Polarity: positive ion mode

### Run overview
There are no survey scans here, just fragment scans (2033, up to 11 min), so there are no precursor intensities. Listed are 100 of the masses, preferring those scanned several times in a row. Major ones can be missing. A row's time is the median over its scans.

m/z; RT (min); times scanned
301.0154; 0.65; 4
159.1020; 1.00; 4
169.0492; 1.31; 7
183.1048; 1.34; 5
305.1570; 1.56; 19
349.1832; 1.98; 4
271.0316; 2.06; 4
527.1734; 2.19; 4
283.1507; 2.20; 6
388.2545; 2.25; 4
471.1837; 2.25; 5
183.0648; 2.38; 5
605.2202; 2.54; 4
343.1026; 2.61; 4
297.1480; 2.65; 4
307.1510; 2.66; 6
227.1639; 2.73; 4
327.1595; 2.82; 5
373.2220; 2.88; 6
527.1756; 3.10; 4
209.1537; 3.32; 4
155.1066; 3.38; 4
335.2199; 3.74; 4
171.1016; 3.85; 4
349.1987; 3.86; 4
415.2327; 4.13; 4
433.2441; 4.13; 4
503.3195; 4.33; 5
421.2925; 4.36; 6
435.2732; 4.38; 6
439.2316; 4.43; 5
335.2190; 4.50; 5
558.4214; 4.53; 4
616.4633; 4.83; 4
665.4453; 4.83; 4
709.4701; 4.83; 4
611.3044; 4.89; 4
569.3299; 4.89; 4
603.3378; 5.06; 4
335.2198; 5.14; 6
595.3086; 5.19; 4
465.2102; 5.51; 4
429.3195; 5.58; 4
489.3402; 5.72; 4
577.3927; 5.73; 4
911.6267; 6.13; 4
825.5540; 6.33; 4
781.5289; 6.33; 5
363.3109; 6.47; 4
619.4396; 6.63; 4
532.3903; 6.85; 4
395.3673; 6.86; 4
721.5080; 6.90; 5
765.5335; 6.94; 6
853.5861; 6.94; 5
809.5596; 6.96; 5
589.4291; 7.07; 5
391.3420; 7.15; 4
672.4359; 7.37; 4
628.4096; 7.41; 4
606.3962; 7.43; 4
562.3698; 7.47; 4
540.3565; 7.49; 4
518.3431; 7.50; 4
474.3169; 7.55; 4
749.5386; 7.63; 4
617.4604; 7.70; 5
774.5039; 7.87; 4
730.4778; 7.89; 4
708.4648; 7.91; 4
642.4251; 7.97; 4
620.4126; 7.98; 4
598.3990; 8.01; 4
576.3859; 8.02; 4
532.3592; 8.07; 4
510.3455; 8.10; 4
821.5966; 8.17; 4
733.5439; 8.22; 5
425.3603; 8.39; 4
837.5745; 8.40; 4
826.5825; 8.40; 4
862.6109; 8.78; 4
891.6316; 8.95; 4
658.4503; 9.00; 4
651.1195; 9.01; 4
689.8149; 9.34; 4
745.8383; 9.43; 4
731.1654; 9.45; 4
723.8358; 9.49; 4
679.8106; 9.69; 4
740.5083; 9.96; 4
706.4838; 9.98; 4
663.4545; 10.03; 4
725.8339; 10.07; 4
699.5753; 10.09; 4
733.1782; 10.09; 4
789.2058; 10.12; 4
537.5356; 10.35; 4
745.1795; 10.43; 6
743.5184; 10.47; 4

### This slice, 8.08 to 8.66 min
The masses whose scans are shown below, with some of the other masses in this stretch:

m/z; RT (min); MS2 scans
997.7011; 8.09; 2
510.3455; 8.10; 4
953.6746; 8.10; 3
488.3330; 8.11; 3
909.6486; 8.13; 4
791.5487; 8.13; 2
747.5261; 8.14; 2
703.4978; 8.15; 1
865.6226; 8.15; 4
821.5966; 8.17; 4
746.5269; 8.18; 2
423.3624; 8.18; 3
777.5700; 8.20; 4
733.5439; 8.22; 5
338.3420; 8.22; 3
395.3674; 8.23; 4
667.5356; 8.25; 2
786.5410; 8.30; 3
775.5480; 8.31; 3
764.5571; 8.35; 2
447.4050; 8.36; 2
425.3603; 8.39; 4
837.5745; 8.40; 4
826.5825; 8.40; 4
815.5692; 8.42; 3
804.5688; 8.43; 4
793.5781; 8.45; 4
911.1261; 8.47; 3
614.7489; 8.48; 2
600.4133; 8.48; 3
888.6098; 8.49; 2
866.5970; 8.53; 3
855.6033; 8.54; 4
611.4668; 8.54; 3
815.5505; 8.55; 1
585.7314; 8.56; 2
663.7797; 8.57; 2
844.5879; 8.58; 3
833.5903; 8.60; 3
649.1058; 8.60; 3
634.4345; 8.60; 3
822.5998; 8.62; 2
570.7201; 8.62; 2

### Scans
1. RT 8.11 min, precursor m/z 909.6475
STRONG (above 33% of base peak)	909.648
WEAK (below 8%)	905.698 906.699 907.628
Tentative composition C46H94NaO15+. Another ion of the same compound would help confirm this.

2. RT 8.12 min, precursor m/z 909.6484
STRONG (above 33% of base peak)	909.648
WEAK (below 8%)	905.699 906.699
Tentative composition C46H94NaO15+. Another ion of the same compound would help confirm this.

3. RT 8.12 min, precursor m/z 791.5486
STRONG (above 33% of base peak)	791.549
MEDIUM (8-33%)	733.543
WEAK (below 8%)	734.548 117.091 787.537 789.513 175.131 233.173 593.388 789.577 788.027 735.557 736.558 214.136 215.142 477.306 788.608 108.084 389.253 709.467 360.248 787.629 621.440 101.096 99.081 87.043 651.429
By mass alone: 117.091 C6H13O2+, 101.096 C6H13O+, 99.081 C6H11O+, 87.043 C4H7O2+.

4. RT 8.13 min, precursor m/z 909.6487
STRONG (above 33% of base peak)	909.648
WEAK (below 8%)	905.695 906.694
Tentative composition C46H94NaO15+. Another ion of the same compound would help confirm this.

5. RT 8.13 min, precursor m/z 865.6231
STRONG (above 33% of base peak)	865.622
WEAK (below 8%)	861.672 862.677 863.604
Tentative composition C44H90NaO14+. Another ion of the same compound would help confirm this.

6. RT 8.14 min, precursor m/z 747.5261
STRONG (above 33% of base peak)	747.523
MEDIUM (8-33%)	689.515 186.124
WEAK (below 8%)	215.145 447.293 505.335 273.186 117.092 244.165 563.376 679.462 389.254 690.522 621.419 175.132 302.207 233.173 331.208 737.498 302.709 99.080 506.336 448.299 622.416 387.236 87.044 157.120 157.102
Losses from the precursor: C5H8 to 679.462. By mass alone: 157.102 C12H13+, 99.080 C6H11O+, 87.044 C4H7O2+.

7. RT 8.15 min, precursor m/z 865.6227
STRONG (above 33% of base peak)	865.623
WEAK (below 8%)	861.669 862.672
Tentative composition C44H90NaO14+. Another ion of the same compound would help confirm this.

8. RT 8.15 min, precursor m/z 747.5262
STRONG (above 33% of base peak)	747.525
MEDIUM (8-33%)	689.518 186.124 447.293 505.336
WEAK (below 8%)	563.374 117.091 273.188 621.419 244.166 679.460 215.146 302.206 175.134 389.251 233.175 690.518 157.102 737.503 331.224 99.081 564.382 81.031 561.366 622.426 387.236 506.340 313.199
By mass alone: 117.091 C6H13O2+.

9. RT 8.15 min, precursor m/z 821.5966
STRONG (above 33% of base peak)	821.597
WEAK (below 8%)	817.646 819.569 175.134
Tentative composition C42H86NaO13+. Another ion of the same compound would help confirm this.

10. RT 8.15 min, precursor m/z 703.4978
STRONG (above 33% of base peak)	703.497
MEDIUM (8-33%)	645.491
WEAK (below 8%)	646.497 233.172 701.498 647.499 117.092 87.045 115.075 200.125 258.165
Tentative composition C36H72NaO11+.
Candidates for C36H72O11 [M+Na]+, with the chance of each:
  CCCCCCCCCCCCCCCCCCOCCOCCOCCOCCOCCOCCOCCOCCOCC(=O)O 51%
  something else 49%
Peaks:
  87.045 = C4H7O2+
  115.075 = C6H11O2+
  703.497 = precursor

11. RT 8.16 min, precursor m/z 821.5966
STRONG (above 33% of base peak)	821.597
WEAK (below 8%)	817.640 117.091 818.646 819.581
Tentative composition C42H86NaO13+. Another ion of the same compound would help confirm this.

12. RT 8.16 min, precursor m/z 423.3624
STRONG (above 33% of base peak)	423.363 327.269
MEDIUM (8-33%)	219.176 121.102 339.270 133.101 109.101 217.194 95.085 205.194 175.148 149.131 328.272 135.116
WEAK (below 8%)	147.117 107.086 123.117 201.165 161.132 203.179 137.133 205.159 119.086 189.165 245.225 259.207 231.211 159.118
Likely formula C30H46O ([M+H]+, ion C30H47O+).
Peaks:
  95.085 = C7H11+
  109.101 = C8H13+
  119.086 = C9H11+
  121.102 = C9H13+
  123.117 = C9H15+
  133.101 = C10H13+
  135.116 = C10H15+
  137.133 = C10H17+
  147.117 = C11H15+
  149.131 = C11H17+
  161.132 = C12H17+
  175.148 = C13H19+
  203.179 = C15H23+
  205.194 = C15H25+
  217.194 = C16H25+
  231.211 = C17H27+ (C13H20O lost)
  245.225 = C18H29+ (C12H18O lost)
  327.269 = C23H35O+ (C7H12 lost)
  423.363 = precursor

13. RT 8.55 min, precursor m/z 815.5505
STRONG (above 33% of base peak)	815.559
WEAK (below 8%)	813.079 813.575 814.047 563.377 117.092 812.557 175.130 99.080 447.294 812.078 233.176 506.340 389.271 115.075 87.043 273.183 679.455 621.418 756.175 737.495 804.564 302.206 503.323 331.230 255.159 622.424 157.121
By mass alone: 115.075 C6H11O2+, 99.080 C6H11O+.

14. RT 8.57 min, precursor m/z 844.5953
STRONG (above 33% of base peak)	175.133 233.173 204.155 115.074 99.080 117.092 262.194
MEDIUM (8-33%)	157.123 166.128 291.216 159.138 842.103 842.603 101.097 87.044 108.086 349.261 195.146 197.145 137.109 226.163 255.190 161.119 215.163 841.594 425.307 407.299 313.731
By mass alone: 159.138 C9H19O2+, 101.097 C6H13O+, 99.080 C6H11O+, 87.044 C4H7O2+.

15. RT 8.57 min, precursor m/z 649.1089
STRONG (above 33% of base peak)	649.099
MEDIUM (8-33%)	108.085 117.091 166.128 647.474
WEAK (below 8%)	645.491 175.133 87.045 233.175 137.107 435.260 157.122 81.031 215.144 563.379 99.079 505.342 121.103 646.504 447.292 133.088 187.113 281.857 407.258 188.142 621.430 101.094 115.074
By mass alone: 157.122 C9H17O2+, 137.107 C8H13N2+, 117.091 C6H13O2+, 87.045 C4H7O2+.

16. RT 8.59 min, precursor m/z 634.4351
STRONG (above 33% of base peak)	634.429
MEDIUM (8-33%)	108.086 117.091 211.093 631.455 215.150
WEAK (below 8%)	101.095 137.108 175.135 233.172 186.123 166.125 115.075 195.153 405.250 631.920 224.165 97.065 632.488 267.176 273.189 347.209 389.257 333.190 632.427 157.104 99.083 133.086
By mass alone: 133.086 C6H13O3+, 117.091 C6H13O2+, 97.065 C6H9O+. Often a marker: 133.086 (polyethylene glycol unit); isomers are possible.

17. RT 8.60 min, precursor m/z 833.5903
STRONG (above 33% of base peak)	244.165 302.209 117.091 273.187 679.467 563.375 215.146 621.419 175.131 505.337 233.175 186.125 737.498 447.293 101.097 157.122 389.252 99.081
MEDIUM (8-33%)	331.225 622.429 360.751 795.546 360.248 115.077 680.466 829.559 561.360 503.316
By mass alone: 157.122 C9H17O2+, 117.091 C6H13O2+, 101.097 C6H13O+, 99.081 C6H11O+.

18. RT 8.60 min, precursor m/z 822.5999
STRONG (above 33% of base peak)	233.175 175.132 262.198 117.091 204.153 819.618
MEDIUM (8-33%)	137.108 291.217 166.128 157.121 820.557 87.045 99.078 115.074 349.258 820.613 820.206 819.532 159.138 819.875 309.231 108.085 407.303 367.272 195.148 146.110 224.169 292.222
Tentative composition C47H85NO8P+. A better scan would help confirm this.

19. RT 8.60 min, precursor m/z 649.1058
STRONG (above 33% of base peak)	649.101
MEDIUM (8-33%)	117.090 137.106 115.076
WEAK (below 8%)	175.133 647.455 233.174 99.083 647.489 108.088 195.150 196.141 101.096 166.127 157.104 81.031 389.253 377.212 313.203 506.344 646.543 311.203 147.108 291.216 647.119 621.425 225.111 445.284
By mass alone: 115.076 C6H11O2+, 101.096 C6H13O+.

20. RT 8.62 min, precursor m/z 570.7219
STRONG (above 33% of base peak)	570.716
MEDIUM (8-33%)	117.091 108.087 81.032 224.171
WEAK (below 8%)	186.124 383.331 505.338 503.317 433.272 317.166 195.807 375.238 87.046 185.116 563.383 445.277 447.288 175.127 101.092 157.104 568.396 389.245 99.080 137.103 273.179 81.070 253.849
By mass alone: 117.091 C6H13O2+, 81.070 C6H9+.

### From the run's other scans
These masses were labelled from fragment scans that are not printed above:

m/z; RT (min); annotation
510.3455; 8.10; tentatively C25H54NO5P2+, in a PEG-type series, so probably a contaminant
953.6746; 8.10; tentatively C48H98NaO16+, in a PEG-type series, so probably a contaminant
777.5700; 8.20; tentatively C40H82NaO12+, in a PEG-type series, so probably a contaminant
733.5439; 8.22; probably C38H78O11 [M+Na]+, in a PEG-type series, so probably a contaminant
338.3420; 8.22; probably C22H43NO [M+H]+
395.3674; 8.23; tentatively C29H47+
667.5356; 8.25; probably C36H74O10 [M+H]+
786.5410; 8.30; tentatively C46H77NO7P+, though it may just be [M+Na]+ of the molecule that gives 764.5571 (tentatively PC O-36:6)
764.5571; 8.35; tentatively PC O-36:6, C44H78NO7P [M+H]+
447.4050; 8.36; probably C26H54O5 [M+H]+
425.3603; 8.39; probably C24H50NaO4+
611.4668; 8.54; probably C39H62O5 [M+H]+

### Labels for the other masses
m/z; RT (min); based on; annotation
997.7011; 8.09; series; likely an ethoxylated polymer, one of a series with steps of C2H4O
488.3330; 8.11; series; likely an ethoxylated polymer, one of a series with steps of C2H4O
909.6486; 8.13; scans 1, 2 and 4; tentatively C46H94NaO15+, in a PEG-type series, so probably a contaminant
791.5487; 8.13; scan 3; no label
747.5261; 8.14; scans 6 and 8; no label
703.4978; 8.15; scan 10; tentatively C36H72NaO11+
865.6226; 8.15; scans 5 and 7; tentatively C44H90NaO14+, in a PEG-type series, so probably a contaminant
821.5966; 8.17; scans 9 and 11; tentatively C42H86NaO13+, in a PEG-type series, so probably a contaminant
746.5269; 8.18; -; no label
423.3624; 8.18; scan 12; probably C30H46O [M+H]+
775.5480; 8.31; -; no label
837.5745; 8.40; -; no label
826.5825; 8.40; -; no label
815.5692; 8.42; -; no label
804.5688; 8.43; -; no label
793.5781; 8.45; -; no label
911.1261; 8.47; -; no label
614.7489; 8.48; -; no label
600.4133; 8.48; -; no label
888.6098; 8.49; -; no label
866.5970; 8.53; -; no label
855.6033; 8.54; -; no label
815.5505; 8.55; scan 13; no label
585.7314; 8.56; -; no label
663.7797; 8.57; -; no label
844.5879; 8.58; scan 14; no label
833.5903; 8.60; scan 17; no label
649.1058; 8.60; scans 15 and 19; no label
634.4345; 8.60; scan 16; no label
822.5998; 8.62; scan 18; tentatively C47H85NO8P+
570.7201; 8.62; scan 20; no label